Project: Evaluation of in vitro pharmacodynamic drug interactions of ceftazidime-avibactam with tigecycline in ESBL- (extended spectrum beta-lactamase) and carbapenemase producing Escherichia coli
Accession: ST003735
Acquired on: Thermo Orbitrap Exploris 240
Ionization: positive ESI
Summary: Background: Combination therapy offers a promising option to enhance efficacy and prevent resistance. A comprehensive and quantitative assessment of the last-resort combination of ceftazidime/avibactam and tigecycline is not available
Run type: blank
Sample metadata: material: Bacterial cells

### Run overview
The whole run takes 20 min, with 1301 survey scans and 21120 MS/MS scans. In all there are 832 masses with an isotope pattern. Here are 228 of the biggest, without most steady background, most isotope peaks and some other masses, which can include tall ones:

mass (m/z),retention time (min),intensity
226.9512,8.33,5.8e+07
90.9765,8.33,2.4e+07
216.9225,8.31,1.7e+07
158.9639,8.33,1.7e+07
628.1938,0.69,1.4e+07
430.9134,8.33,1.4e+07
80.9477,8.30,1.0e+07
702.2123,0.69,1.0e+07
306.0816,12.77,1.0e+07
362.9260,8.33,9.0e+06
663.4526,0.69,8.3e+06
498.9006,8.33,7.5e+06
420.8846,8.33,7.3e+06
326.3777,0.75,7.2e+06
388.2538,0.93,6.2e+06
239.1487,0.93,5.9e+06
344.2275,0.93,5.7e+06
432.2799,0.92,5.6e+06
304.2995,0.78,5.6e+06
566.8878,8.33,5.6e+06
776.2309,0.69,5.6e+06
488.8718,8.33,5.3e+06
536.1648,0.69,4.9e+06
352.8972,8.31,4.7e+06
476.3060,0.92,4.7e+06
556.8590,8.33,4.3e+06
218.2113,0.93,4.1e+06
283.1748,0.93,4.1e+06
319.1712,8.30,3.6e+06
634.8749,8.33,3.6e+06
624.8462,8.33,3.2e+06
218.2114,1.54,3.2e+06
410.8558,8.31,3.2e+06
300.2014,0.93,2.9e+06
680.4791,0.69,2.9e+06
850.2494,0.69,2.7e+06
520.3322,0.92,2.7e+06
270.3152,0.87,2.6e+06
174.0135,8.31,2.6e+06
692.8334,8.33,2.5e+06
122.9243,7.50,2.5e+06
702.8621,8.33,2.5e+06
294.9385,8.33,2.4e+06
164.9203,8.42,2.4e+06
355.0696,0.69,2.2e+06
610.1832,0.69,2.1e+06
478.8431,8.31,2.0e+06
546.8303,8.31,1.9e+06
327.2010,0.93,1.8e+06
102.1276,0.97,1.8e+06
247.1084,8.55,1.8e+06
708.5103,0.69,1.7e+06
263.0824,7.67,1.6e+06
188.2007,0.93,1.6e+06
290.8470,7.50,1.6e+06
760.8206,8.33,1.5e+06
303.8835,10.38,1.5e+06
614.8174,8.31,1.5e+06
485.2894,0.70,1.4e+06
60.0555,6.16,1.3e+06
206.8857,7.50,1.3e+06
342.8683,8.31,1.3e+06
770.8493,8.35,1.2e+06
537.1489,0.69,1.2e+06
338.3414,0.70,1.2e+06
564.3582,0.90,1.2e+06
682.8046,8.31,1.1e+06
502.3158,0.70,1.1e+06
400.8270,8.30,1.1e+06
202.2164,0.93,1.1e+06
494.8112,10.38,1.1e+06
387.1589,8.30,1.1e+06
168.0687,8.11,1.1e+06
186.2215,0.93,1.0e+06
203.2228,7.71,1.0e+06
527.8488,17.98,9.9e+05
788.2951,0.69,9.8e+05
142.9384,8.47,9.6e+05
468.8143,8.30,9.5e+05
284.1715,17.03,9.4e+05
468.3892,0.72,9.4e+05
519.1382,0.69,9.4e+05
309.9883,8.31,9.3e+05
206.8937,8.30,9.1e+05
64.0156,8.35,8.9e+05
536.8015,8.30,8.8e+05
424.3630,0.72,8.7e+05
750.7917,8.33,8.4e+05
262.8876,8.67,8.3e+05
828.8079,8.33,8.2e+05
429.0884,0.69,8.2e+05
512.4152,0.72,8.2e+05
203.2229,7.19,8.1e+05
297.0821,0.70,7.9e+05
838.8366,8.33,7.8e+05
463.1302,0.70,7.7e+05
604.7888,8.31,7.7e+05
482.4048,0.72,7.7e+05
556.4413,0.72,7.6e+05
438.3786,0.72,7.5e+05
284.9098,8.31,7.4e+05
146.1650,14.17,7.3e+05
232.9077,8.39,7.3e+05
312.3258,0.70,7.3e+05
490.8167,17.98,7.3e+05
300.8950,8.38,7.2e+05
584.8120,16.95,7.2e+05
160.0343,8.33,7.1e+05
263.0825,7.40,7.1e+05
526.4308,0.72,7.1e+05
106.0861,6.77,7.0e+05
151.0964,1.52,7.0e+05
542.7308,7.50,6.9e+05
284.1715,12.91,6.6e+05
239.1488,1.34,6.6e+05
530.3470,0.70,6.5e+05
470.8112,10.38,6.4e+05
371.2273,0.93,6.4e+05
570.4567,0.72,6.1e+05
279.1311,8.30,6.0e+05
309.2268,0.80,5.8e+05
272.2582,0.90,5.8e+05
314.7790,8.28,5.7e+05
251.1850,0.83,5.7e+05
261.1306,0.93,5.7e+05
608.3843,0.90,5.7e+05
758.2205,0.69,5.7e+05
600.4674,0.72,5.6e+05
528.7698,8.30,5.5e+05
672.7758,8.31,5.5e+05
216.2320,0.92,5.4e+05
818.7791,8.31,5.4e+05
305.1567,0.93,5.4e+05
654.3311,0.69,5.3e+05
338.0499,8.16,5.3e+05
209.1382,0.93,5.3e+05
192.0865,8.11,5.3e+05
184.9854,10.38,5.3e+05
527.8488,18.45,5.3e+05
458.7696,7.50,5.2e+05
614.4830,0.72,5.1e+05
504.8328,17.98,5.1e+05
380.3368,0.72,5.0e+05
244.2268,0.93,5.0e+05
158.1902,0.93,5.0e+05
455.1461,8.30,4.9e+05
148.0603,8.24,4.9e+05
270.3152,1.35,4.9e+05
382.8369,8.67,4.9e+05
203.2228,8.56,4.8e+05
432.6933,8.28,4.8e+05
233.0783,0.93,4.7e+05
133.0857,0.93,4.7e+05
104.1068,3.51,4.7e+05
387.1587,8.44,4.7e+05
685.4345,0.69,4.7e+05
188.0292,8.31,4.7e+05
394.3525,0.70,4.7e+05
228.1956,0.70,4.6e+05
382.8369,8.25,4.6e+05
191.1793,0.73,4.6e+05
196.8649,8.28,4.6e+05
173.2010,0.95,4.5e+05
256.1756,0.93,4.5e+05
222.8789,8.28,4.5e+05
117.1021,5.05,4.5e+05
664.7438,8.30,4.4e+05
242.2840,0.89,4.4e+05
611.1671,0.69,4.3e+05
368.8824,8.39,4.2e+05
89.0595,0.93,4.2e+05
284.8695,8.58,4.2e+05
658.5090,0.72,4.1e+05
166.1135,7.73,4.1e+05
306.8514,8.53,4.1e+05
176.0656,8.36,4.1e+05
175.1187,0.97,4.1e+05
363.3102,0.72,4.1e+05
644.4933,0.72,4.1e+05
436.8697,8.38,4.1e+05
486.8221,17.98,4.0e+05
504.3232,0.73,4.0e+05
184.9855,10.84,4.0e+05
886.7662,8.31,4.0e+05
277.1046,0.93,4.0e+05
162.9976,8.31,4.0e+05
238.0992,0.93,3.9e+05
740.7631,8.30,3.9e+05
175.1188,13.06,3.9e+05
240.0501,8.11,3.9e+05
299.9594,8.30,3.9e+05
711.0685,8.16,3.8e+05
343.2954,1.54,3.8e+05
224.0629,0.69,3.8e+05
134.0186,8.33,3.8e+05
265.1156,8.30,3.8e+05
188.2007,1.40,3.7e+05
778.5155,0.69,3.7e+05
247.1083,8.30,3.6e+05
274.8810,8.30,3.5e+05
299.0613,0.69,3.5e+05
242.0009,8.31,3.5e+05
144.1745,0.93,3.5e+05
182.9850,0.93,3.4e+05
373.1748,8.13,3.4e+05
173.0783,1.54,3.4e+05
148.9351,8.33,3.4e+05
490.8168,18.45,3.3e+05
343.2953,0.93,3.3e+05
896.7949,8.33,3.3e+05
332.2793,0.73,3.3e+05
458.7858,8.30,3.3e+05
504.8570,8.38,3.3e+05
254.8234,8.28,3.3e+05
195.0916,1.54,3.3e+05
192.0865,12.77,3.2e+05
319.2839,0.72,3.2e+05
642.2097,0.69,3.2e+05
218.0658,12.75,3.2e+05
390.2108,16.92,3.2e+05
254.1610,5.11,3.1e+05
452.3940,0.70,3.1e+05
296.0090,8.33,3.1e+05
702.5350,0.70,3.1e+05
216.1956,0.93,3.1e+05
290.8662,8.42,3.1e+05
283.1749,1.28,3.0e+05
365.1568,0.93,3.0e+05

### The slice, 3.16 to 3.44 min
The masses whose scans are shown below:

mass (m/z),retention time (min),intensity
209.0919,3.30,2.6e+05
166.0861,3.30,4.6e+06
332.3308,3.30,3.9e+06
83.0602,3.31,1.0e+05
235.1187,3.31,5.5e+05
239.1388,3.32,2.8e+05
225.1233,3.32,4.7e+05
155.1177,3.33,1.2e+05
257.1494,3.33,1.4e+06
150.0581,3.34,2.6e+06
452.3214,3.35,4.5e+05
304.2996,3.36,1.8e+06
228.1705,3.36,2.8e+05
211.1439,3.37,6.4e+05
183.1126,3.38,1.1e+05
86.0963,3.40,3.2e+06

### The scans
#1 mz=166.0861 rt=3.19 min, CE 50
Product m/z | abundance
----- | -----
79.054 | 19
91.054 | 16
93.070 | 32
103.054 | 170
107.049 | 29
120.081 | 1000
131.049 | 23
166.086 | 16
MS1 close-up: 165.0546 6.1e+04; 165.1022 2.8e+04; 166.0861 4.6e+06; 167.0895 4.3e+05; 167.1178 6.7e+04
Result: Losses: CH2O2 (formic acid (or H2O + CO)) to 120.081. Marker ions: 120.081 phenylalanine immonium. Level 2: Phenylalanine | C9H11NO2 | [M+H]+ | NC(Cc1ccccc1)C(=O)O

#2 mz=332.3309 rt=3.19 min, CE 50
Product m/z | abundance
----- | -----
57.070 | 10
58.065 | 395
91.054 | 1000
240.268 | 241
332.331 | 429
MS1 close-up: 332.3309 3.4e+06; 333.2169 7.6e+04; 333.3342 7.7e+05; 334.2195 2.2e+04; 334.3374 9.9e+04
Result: [M]+ of C23H42N: Benzyl-dimethyl-tetradecylammonium, CCCCCCCCCCCCCC[N+](C)(C)Cc1ccccc1, or an isomer much like it.

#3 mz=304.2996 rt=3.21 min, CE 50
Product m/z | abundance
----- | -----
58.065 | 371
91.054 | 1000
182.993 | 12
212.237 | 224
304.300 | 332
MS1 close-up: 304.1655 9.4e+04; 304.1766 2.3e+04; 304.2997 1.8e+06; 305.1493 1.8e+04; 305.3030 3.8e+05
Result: [M]+ of C21H38N: Benzododecinium, CCCCCCCCCCCC[N+](C)(C)Cc1ccccc1, or an isomer much like it. Likely class: Benzene and substituted derivatives.

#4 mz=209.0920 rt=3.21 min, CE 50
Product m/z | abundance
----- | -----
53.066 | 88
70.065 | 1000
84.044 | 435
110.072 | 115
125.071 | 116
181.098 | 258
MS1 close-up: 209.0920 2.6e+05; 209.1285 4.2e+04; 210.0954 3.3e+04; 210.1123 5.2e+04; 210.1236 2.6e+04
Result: The ion is C10H13N2O3+. Likely class: Carboxylic acids and derivatives.
Structure candidates, most likely first:
  21% 1,7-diazatricyclo[7.3.0.03,7]dodecane-2,6,8-trione, O=C1C2CCC(=O)N2C(=O)C2CCCN12 as [M+H]+
  10% Cyclo(Pro-Glu), O=C(O)CCC1NC(=O)C2CCCN2C1=O as [M+H-H2O]+
  6% PyroGlu-Pro, O=C1CCC(C(=O)N2CCCC2C(=O)O)N1 as [M+H-H2O]+
  63% not listed

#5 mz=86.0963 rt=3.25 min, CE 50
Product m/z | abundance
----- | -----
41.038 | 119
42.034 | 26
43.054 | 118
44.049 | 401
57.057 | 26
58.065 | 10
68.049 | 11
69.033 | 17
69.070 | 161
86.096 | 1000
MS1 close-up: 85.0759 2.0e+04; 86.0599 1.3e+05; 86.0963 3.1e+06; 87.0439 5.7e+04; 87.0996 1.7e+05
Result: The ion is C5H12N+. Possibly formed in the source.

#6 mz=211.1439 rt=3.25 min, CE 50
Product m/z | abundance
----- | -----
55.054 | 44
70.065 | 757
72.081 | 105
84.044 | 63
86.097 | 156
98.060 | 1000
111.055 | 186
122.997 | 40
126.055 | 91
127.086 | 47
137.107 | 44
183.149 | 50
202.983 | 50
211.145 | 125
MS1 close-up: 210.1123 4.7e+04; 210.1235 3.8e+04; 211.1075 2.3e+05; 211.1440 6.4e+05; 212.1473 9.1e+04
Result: The ion is C11H19N2O2+.

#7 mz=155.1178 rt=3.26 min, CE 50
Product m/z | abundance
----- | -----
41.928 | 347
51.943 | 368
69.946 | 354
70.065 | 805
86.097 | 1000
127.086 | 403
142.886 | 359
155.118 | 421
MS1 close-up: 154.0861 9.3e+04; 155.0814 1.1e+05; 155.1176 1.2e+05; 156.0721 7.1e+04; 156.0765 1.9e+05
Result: Assigned ions: 127.086 C6H11N2O+, 86.097 C5H12N+, 70.065 C4H8N+. The ion is C8H15N2O+.

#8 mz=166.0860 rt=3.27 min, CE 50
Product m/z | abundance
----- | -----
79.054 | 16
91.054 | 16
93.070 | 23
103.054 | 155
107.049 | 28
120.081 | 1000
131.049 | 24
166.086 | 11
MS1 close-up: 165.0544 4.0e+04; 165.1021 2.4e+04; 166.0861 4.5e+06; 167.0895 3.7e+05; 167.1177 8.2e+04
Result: The precursor loses CH2O2 (formic acid (or H2O + CO)) to 120.081. Diagnostic: 120.081 phenylalanine immonium. Neutral formula C9H11NO2 ([M+H]+); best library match Phenylalanine, SMILES NC(Cc1ccccc1)C(=O)O. A positional isomer or stereoisomer could give the same spectrum.

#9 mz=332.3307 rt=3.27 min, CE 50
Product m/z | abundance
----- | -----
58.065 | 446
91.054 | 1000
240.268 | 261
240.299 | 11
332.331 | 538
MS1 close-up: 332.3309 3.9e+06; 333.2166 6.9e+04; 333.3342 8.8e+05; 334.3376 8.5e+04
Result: Fragments: 240.268 C16H34N+, 91.054 C7H7+, 58.065 C3H8N+. [M]+ of C23H42N: Benzyl-dimethyl-tetradecylammonium, CCCCCCCCCCCCCC[N+](C)(C)Cc1ccccc1, or an isomer much like it. Likely class: Benzene and substituted derivatives.

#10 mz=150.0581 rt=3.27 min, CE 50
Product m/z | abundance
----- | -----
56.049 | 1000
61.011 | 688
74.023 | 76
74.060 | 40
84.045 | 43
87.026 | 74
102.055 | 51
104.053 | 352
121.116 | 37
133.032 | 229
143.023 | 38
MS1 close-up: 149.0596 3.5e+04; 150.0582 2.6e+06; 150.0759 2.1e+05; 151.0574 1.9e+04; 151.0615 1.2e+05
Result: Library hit: Methionine; C5H11NO2S; [M+H]+; CSCCC(N)C(=O)O. Stereochemistry is not determined.

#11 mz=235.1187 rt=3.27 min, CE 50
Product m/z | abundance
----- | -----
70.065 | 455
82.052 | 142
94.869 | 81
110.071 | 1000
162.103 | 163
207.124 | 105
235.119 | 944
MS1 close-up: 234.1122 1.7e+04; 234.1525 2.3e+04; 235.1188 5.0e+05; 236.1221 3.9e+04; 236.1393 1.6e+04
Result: Assigned ions: 207.124 C10H15N4O+, 162.103 C9H12N3+, 110.071 C5H8N3+, 70.065 C4H8N+. Level 2: Cyclo(his-pro) | C11H14N4O2 | [M+H]+ | O=C1NC(Cc2cnc[nH]2)C(=O)N2CCCC12 Stereochemistry is not determined.

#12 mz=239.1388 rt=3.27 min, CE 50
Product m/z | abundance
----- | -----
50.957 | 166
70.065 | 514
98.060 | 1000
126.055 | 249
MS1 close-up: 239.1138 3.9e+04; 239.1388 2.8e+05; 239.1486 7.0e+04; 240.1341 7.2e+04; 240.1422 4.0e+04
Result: The ion is C12H19N2O3+.
Structure candidates for C12H18N2O3 [M+H]+, most likely first:
  14% O=C1CCCN1CC(=O)N1CC(O)(C2CC2)C1
  86% not listed

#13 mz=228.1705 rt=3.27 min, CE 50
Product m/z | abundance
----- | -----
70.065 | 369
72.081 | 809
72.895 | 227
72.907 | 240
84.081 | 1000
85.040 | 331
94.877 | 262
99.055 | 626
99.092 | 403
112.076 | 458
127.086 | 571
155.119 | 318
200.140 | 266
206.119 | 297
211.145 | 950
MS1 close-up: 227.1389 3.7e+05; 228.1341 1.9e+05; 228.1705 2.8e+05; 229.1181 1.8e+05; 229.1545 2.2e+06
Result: The ion is C11H22N3O2+.

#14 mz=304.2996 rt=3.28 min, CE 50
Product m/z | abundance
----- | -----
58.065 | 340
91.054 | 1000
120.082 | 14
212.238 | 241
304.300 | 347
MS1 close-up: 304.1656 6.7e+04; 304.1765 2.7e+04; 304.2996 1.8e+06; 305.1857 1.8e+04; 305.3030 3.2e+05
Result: Fragment formulas: 212.238 C14H30N+, 91.054 C7H7+, 58.065 C3H8N+. [M]+ of C21H38N: Benzododecinium, CCCCCCCCCCCC[N+](C)(C)Cc1ccccc1, or an isomer much like it.

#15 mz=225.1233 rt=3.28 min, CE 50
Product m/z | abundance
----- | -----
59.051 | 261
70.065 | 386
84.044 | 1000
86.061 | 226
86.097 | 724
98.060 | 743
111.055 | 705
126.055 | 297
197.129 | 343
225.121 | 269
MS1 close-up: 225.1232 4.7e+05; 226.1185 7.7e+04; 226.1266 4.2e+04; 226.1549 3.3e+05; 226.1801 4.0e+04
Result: Assigned product ions: 111.055 C5H7N2O+, 98.060 C5H8NO+, 86.097 C5H12N+, 84.044 C4H6NO+. The ion is C11H17N2O3+.

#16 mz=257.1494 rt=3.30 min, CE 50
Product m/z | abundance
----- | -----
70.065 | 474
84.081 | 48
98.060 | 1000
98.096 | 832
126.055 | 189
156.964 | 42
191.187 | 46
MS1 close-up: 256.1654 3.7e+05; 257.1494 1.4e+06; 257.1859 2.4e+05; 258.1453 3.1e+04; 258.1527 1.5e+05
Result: Peaks explained: 126.055 C6H8NO2+, 98.096 C6H12N+, 98.060 C5H8NO+, 70.065 C4H8N+. The ion is C12H21N2O4+.
Structure candidates for C12H20N2O4 [M+H]+, most likely first:
  6% CCC(C)C(NC(=O)C1CCCN1C=O)C(=O)O (in silico)
  4% CC(C)CC(NC(=O)C1CCCN1C=O)C(=O)O (in silico)
  90% not listed

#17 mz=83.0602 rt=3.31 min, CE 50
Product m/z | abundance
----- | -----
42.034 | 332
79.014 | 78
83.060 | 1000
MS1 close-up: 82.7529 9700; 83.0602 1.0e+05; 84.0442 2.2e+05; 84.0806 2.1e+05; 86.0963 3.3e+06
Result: The ion is C4H7N2+. Possibly formed in the source.

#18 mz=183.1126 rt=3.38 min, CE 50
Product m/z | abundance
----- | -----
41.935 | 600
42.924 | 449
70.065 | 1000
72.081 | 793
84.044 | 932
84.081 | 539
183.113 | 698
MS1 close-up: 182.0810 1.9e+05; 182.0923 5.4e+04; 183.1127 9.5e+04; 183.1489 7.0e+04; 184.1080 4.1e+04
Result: The ion is C9H15N2O2+.

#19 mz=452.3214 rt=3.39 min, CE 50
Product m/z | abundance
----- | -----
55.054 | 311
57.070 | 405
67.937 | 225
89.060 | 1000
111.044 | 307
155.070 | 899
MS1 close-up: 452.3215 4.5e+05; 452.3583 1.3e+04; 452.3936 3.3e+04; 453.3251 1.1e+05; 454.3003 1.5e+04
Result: Fragments: 155.070 C8H11O3+, 89.060 C4H9O2+. [M+NH4]+ of C22H42O8: Bis[2-(2-butoxyethoxy)ethyl] hexandioate, CCCCOCCOCCOC(=O)CCCCC(=O)OCCOCCOCCCC, or an isomer much like it.
Structure candidates for C22H42O8 [M+NH4]+, most likely first:
  40% Bis[2-(2-butoxyethoxy)ethyl] hexandioate, CCCCOCCOCCOC(=O)CCCCC(=O)OCCOCCOCCCC
  60% not listed

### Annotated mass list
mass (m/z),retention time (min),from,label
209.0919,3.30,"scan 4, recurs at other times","C10H13N2O3+ (perhaps background, or a peak's tail)"
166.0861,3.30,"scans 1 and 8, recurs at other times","putatively Phenylalanine, C9H11NO2 [M+H]+ (perhaps background, or a peak's tail)"
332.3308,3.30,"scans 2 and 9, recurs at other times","Benzyl-dimethyl-tetradecylammonium or an isomer, C23H42N [M]+, usually a lab contaminant (perhaps background, or a peak's tail)"
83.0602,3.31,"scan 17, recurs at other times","probably C4H7N2+ (perhaps background, or a peak's tail)"
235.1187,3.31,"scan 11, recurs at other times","putatively Cyclo(his-pro), C11H14N4O2 [M+H]+ (perhaps background, or a peak's tail)"
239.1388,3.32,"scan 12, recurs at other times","C12H19N2O3+ (perhaps background, or a peak's tail)"
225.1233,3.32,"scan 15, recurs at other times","C11H17N2O3+ (perhaps background, or a peak's tail)"
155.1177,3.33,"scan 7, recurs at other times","C8H15N2O+ (perhaps background, or a peak's tail)"
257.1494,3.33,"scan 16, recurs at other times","C12H21N2O4+ (perhaps background, or a peak's tail)"
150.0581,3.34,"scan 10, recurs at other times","putatively Methionine, C5H11NO2S [M+H]+ (perhaps background, or a peak's tail)"
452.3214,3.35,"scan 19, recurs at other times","Bis[2-(2-butoxyethoxy)ethyl] hexandioate or an isomer, C22H42O8 [M+NH4]+, usually a lab contaminant (perhaps background, or a peak's tail)"
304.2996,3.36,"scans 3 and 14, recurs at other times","Benzododecinium or an isomer, C21H38N [M]+, usually a lab contaminant (perhaps background, or a peak's tail)"
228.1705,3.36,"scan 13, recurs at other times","C11H22N3O2+ (perhaps background, or a peak's tail)"
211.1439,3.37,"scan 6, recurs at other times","C11H19N2O2+ (perhaps background, or a peak's tail)"
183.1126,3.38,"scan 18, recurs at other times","C9H15N2O2+ (perhaps background, or a peak's tail)"
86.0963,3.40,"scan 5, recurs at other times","C5H12N+ (perhaps background, or a peak's tail)"